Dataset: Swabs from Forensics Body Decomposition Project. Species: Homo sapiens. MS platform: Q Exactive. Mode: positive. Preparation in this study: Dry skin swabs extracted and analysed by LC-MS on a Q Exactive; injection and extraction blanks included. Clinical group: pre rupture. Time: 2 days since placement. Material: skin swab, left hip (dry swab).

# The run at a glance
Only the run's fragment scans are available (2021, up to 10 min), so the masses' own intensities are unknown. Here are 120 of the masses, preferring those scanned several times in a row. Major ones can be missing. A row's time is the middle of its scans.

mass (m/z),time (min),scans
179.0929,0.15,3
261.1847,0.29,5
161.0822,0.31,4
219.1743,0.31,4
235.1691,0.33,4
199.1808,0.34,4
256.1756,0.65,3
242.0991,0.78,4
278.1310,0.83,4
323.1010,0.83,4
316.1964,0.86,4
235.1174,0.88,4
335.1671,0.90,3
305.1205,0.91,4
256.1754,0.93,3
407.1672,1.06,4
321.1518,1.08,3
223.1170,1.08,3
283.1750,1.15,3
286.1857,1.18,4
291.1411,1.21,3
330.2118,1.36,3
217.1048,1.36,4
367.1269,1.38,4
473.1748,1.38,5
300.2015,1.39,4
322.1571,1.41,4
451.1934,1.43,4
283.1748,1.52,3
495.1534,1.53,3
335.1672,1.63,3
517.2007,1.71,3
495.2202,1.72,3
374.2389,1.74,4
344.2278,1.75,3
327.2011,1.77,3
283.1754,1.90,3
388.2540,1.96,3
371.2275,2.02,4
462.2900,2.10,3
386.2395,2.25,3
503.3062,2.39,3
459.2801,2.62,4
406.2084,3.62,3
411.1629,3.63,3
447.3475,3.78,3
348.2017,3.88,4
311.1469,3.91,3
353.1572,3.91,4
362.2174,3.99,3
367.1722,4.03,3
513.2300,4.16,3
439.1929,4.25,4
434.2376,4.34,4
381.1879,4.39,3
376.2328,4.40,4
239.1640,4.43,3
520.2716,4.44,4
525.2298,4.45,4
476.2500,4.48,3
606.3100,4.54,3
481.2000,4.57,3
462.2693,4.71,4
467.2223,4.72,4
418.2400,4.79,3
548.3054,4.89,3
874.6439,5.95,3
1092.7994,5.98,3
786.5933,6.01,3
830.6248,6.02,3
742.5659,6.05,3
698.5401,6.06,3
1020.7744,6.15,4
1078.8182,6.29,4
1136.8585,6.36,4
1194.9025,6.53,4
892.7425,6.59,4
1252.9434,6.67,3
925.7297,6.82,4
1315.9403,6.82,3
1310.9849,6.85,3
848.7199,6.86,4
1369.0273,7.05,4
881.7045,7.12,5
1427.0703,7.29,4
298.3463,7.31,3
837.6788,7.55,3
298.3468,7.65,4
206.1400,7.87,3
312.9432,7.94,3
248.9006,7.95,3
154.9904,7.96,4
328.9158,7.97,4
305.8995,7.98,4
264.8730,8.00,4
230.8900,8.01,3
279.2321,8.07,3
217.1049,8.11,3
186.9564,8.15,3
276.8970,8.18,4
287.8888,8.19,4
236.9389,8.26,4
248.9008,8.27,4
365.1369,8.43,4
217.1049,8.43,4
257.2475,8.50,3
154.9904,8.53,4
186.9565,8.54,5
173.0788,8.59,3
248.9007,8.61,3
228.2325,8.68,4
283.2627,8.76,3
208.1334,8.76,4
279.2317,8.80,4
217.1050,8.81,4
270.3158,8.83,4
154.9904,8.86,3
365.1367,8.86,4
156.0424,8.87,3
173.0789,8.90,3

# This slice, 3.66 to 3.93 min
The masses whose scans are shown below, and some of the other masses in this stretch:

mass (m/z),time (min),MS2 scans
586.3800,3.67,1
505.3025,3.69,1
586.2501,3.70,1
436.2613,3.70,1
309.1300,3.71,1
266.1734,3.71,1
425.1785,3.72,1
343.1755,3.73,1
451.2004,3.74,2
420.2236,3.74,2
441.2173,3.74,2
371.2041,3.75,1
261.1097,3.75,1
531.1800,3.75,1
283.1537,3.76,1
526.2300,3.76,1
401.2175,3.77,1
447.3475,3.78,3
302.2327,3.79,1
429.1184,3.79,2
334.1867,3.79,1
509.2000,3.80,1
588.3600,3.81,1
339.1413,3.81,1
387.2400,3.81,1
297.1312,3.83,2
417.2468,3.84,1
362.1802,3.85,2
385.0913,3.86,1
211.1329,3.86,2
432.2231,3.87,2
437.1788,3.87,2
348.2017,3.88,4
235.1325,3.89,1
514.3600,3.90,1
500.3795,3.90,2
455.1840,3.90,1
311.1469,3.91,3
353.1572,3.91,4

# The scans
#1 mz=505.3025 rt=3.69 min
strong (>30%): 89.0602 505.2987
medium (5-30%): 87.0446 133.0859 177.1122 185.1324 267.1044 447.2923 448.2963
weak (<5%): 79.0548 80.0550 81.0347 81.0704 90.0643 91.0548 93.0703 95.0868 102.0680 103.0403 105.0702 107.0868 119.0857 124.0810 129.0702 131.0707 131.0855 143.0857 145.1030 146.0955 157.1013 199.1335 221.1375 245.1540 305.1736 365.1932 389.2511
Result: Low-mass fragments fit 157.1013 C12H13+, 143.0857 C11H11+, 131.0855 C10H11+, 129.0702 C10H9+, 119.0857 C9H11+, 107.0868 C8H11+, 105.0702 C8H9+, 95.0868 C7H11+, 93.0703 C7H9+, 91.0548 C7H7+, 89.0602 C4H9O2+, 87.0446 C4H7O2+, 81.0704 C6H9+, 81.0347 C5H5O+, 79.0548 C6H7+. Commonly read as 89.0602 (polyethylene glycol unit), though other structures fit.

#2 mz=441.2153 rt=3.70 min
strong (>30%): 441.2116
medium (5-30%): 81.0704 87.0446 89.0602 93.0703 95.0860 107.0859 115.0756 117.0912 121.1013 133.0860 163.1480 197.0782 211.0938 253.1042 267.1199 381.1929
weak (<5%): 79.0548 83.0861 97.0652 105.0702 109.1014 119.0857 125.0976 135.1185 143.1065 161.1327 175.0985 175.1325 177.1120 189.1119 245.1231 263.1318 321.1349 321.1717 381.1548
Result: Mass differences fit C2H4O2 to 381.1929. Low-mass fragments fit 163.1480 C12H19+, 161.1327 C12H17+, 121.1013 C9H13+, 119.0857 C9H11+, 109.1014 C8H13+, 107.0859 C8H11+, 105.0702 C8H9+, 95.0860 C7H11+, 93.0703 C7H9+, 89.0602 C4H9O2+, 87.0446 C4H7O2+, 83.0861 C6H11+, 81.0704 C6H9+, 79.0548 C6H7+. Commonly read as 89.0602 (polyethylene glycol unit), though other structures fit.

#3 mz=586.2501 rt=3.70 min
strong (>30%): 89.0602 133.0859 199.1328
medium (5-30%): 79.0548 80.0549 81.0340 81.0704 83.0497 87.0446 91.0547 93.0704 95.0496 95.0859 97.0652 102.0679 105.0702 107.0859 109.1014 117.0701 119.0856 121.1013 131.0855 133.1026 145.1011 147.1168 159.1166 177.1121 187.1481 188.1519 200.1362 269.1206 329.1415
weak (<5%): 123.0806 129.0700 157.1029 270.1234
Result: Candidate ion formulas, none certain: C27H40NO13+, score 0.48. Low-mass fragments fit 159.1166 C12H15+, 147.1168 C11H15+, 145.1011 C11H13+, 131.0855 C10H11+, 121.1013 C9H13+, 119.0856 C9H11+, 117.0701 C9H9+, 109.1014 C8H13+, 107.0859 C8H11+, 105.0702 C8H9+, 95.0859 C7H11+, 93.0704 C7H9+, 91.0547 C7H7+, 89.0602 C4H9O2+, 87.0446 C4H7O2+, 83.0497 C5H7O+, 81.0704 C6H9+, 81.0340 C5H5O+, 79.0548 C6H7+. Commonly read as 89.0602 (polyethylene glycol unit), though other structures fit.

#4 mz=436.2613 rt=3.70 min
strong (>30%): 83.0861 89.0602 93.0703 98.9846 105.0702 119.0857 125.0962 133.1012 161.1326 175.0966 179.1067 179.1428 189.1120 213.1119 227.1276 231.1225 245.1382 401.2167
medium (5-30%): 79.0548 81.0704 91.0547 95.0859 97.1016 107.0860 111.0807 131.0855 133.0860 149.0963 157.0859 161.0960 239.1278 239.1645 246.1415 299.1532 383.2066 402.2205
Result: Low-mass fragments fit 161.1326 C12H17+, 131.0855 C10H11+, 119.0857 C9H11+, 107.0860 C8H11+, 105.0702 C8H9+, 97.1016 C7H13+, 95.0859 C7H11+, 93.0703 C7H9+, 91.0547 C7H7+, 89.0602 C4H9O2+, 83.0861 C6H11+, 81.0704 C6H9+, 79.0548 C6H7+. Commonly read as 91.0547 (benzyl or tropylium), 89.0602 (polyethylene glycol unit), though other structures fit.

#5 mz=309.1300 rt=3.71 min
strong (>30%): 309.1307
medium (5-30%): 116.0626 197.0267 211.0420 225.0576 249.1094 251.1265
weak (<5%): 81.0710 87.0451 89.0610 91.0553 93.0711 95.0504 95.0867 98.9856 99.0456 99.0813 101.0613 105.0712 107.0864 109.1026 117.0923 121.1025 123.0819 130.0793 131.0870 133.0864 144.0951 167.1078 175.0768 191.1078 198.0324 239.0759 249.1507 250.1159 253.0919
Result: Mass differences fit C2H4O2 to 249.1094. Low-mass fragments fit 121.1025 C9H13+, 117.0923 C6H13O2+, 107.0864 C8H11+, 105.0712 C8H9+, 99.0813 C6H11O+, 95.0867 C7H11+, 95.0504 C6H7O+, 93.0711 C7H9+, 91.0553 C7H7+, 89.0610 C4H9O2+, 87.0451 C4H7O2+, 81.0710 C6H9+. Commonly read as 89.0610 (polyethylene glycol unit), though other structures fit.

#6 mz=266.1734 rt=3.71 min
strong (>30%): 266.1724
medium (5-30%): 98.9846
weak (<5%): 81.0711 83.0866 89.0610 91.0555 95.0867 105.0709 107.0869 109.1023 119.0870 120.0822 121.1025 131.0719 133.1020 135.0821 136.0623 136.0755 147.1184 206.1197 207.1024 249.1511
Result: Low-mass fragments fit 109.1023 C8H13+, 95.0867 C7H11+, 89.0610 C4H9O2+, 83.0866 C6H11+, 81.0711 C6H9+.

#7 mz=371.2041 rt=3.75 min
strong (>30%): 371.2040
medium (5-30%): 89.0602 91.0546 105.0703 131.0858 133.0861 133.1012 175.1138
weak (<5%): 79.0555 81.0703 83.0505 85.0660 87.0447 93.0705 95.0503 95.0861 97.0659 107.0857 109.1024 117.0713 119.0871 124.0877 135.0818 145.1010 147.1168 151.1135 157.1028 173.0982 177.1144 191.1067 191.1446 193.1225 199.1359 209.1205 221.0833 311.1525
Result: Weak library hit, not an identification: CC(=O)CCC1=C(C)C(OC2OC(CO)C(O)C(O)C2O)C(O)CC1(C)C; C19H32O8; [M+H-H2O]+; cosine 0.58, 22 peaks. Low-mass fragments fit 147.1168 C11H15+, 145.1010 C11H13+, 135.0818 C9H11O+, 131.0858 C10H11+, 117.0713 C9H9+, 109.1024 C8H13+, 107.0857 C8H11+, 105.0703 C8H9+, 97.0659 C6H9O+, 95.0861 C7H11+, 95.0503 C6H7O+, 93.0705 C7H9+, 91.0546 C7H7+, 89.0602 C4H9O2+, 87.0447 C4H7O2+, 85.0660 C5H9O+, 83.0505 C5H7O+, 81.0703 C6H9+, 79.0555 C6H7+. Commonly read as 91.0546 (benzyl or tropylium), 89.0602 (polyethylene glycol unit), though other structures fit.

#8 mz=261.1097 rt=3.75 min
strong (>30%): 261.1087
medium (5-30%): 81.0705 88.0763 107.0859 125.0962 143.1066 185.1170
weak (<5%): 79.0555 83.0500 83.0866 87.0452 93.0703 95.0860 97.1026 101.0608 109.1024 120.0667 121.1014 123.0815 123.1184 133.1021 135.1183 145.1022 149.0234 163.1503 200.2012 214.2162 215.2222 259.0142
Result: Best ion formula, uncertain: C13H18NaO4+.
Annotated peaks: 79.0555: C6H7+ loss of C7H11NaO4 | 81.0705: C6H9+ loss of C7H9NaO4 | 83.0500: C5H7O+ loss of C8H11NaO3 | 87.0452: C4H7O2+ loss of C9H11NaO2 | 93.0703: C7H9+ loss of C6H9NaO4 | 95.0860: C7H11+ loss of C6H7NaO4 | 101.0608: C5H9O2+ loss of C8H9NaO2 | 107.0859: C8H11+ loss of C5H7NaO4 | 109.1024: C8H13+ loss of C5H5NaO4 | 121.1014: C9H13+ loss of C4H5NaO4 | 123.0815: C8H11O+ loss of C5H7NaO3 | 125.0962: C8H13O+ loss of C5H5NaO3 | 143.1066: C8H15O2+ loss of C5H3NaO2 | 149.0234: C8H5O3+ | 185.1170: C10H17O3+ loss of C3HNaO | 261.1087: C13H18NaO4+ (precursor)

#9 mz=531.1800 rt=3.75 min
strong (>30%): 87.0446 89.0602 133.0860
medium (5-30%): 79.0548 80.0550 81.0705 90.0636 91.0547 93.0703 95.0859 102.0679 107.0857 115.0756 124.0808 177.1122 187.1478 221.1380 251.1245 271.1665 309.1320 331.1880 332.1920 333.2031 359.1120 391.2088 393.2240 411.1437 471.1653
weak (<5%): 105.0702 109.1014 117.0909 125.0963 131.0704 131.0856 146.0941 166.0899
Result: Candidate ion formulas, none certain: C20H32N2NaO13+, score 0.31. Low-mass fragments fit 107.0857 C8H11+, 95.0859 C7H11+, 93.0703 C7H9+, 91.0547 C7H7+, 89.0602 C4H9O2+, 87.0446 C4H7O2+, 81.0705 C6H9+, 79.0548 C6H7+. Commonly read as 89.0602 (polyethylene glycol unit), though other structures fit.

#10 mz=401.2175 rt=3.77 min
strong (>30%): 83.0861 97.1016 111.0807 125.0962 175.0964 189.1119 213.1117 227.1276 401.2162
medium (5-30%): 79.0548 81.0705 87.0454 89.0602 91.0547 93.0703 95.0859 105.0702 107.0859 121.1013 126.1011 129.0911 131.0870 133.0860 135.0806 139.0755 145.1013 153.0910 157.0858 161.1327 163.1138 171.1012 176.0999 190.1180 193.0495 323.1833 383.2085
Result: Best ion formula, uncertain: C20H33O8+.
Annotated peaks: 79.0548: C6H7+ | 81.0705: C6H9+ | 83.0861: C6H11+ | 87.0454: C4H7O2+ | 89.0602: C4H9O2+ | 91.0547: C7H7+ | 93.0703: C7H9+ | 95.0859: C7H11+ | 97.1016: C7H13+ | 105.0702: C8H9+ | 107.0859: C8H11+ | 111.0807: C7H11O+ | 121.1013: C9H13+ | 125.0962: C8H13O+ | 129.0911: C7H13O2+ | 135.0806: C9H11O+ | 139.0755: C8H11O2+ | 145.1013: C11H13+ | 153.0910: C9H13O2+ | 157.0858: C8H13O3+ | 161.1327: C12H17+ | 171.1012: C9H15O3+ | 175.0964: C8H15O4+ | 189.1119: C9H17O4+ | 193.0495: C10H9O4+ | 213.1117: C11H17O4+ loss of C9H16O4 | 227.1276: C12H19O4+ loss of C8H14O4 | 383.2085: C20H31O7+ loss of H2O | 401.2162: C20H33O8+ (precursor)

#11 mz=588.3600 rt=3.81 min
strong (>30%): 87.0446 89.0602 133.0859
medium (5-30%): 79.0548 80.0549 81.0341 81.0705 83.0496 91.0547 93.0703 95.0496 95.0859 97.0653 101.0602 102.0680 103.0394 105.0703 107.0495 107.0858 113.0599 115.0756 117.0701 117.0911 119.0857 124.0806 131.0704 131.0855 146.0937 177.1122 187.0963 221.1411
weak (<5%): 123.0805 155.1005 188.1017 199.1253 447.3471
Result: Candidate ion formulas, none certain: C26H54NO13+, score 0.37. Low-mass fragments fit 131.0855 C10H11+, 119.0857 C9H11+, 117.0701 C9H9+, 107.0858 C8H11+, 105.0703 C8H9+, 103.0394 C4H7O3+, 95.0859 C7H11+, 93.0703 C7H9+, 91.0547 C7H7+, 89.0602 C4H9O2+, 87.0446 C4H7O2+, 81.0705 C6H9+, 81.0341 C5H5O+, 79.0548 C6H7+. Commonly read as 89.0602 (polyethylene glycol unit), though other structures fit.

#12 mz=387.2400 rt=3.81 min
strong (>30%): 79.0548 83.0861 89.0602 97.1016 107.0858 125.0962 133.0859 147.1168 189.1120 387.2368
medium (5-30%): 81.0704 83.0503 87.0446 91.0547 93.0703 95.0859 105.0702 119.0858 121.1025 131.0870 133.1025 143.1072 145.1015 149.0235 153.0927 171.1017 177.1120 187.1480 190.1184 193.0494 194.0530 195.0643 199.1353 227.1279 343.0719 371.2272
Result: Candidate ion formulas, none certain: C20H35O7+, score 0.60. Top candidate: [M+H]+ of C20H34O7. Assuming C20H35O7+: fragments: 227.1279 C12H19O4+, 195.0643 C10H11O4+, 193.0494 C10H9O4+, 189.1120 C9H17O4+, 187.1480 C14H19+, 171.1017 C9H15O3+, 149.0235 C8H5O3+, 147.1168 C11H15+, 145.1015 C11H13+, 143.1072 C8H15O2+, 125.0962 C8H13O+, 121.1025 C9H13+, 119.0858 C9H11+, 107.0858 C8H11+, 105.0702 C8H9+, 97.1016 C7H13+, 95.0859 C7H11+, 93.0703 C7H9+, 91.0547 C7H7+, 89.0602 C4H9O2+, 87.0446 C4H7O2+, 83.0861 C6H11+, 83.0503 C5H7O+, 81.0704 C6H9+, 79.0548 C6H7+.

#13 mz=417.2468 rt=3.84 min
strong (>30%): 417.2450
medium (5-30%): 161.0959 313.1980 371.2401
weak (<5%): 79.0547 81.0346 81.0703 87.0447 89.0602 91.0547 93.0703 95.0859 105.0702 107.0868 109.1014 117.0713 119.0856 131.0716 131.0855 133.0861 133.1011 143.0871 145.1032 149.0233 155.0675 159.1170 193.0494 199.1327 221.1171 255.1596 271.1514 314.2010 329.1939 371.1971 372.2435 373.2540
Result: Likely formula C19H38O8 ([M+Na]+, ion C19H38NaO8+). Another ion of the same compound would help confirm this.
Annotated peaks: 79.0547: C6H7+ | 81.0346: C5H5O+ | 81.0703: C6H9+ | 87.0447: C4H7O2+ | 89.0602: C4H9O2+ | 91.0547: C7H7+ | 93.0703: C7H9+ | 95.0859: C7H11+ | 105.0702: C8H9+ | 109.1014: C8H13+ | 119.0856: C9H11+ | 131.0855: C10H11+ | 149.0233: C8H5O3+ | 155.0675: C6H12NaO3+ | 159.1170: C12H15+ | 161.0959: C11H13O+ | 199.1327: C11H19O3+ | 221.1171: C13H17O3+ | 271.1514: C12H24NaO5+ loss of C7H14O3 | 313.1980: C15H30NaO5+ loss of C4H8O3 | 329.1939: C15H30NaO6+ loss of C4H8O2 | 371.2401: C18H36NaO6+ loss of CH2O2 | 417.2450: C19H38NaO8+ (precursor)

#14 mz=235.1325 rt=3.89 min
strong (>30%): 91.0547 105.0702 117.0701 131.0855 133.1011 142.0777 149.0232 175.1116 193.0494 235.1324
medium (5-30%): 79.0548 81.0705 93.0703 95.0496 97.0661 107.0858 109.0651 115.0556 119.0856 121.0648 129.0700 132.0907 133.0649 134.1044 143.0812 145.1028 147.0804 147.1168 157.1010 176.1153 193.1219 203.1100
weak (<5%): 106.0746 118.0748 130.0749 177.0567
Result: Likely formula C14H18O3 ([M+H]+, ion C14H19O3+).
Annotated peaks: 79.0548: C6H7+ loss of C8H12O3 | 81.0705: C6H9+ loss of C8H10O3 | 91.0547: C7H7+ loss of C7H12O3 | 93.0703: C7H9+ loss of C7H10O3 | 95.0496: C6H7O+ loss of C8H12O2 | 97.0661: C6H9O+ loss of C8H10O2 | 105.0702: C8H9+ loss of C6H10O3 | 107.0858: C8H11+ loss of C6H8O3 | 109.0651: C7H9O+ loss of C7H10O2 | 117.0701: C9H9+ loss of C5H10O3 | 119.0856: C9H11+ loss of C5H8O3 | 121.0648: C8H9O+ loss of C6H10O2 | 129.0700: C10H9+ loss of C4H10O3 | 131.0855: C10H11+ loss of C4H8O3 | 133.0649: C9H9O+ loss of C5H10O2 | 142.0777: C11H10+• | 147.0804: C10H11O+ loss of C4H8O2 | 147.1168: C11H15+ loss of C3H4O3 | 149.0232: C8H5O3+ loss of C6H14 | 157.1010: C12H13+ loss of C2H6O3 | 175.1116: C12H15O+ loss of C2H4O2 | 193.1219: C12H17O2+ loss of C2H2O | 235.1324: C14H19O3+ (precursor)

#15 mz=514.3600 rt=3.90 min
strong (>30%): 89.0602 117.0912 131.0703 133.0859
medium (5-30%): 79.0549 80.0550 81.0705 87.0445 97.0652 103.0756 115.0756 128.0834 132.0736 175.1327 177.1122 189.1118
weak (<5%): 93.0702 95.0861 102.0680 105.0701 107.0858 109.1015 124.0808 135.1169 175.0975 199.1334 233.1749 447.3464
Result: Best ion formula, uncertain: C24H52NO10+. Another ion of the same compound would help confirm this.
Annotated peaks: 79.0549: C6H7+ | 81.0705: C6H9+ | 87.0445: C4H7O2+ | 89.0602: C4H9O2+ | 97.0652: C6H9O+ | 103.0756: C5H11O2+ | 105.0701: C8H9+ | 107.0858: C8H11+ | 115.0756: C6H11O2+ | 117.0912: C6H13O2+ | 131.0703: C6H11O3+ | 175.1327: C9H19O3+ | 189.1118: C9H17O4+ | 233.1749: C12H25O4+

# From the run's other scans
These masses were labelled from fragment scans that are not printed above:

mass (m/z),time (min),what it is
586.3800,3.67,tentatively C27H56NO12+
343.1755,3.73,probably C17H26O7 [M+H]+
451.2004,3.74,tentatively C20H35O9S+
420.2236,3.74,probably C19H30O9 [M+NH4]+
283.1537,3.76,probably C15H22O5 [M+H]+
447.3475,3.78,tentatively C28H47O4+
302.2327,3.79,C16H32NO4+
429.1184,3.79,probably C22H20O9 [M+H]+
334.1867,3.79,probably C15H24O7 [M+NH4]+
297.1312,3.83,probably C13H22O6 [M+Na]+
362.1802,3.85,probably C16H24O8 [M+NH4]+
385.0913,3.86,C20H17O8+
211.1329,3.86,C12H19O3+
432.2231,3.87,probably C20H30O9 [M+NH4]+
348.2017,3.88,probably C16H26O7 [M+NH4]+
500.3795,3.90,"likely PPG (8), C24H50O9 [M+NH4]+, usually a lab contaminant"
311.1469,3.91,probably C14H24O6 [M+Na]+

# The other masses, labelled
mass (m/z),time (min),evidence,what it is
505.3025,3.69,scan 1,unassigned
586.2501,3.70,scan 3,unassigned
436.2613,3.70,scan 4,unassigned
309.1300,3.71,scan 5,unassigned
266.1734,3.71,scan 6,unassigned
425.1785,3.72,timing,probably [M+Na]+ of the molecule that gives 420.2236 (C19H30O9)
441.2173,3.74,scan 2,unassigned
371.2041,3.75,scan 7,unassigned
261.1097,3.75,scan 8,tentatively C13H18NaO4+
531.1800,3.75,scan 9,unassigned
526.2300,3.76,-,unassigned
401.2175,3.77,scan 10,tentatively C20H33O8+
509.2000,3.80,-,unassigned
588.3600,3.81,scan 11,unassigned
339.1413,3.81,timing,probably [M+Na]+ of the molecule that gives 334.1867 (C15H24O7)
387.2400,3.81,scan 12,unassigned
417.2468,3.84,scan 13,probably C19H38O8 [M+Na]+
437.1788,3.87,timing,probably [M+Na]+ of the molecule that gives 432.2231 (C20H30O9)
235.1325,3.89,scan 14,probably C14H18O3 [M+H]+
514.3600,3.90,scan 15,tentatively C24H52NO10+
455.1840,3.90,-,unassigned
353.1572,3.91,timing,probably [M+Na]+ of the molecule that gives 348.2017 (C16H26O7)

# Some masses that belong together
- At 3.74 min, 2 masses probably come from one molecule, C19H30O9: 420.2236 [M+NH4]+ and 425.1785 [M+Na]+.
- At 3.79 min, 2 masses probably come from one molecule, C15H24O7: 334.1867 [M+NH4]+ and 339.1413 [M+Na]+.
- At 3.87 min, 2 masses probably come from one molecule, C20H30O9: 432.2231 [M+NH4]+ and 437.1788 [M+Na]+.
- At 3.88 min, 2 masses probably come from one molecule, C16H26O7: 348.2017 [M+NH4]+ and 353.1572 [M+Na]+.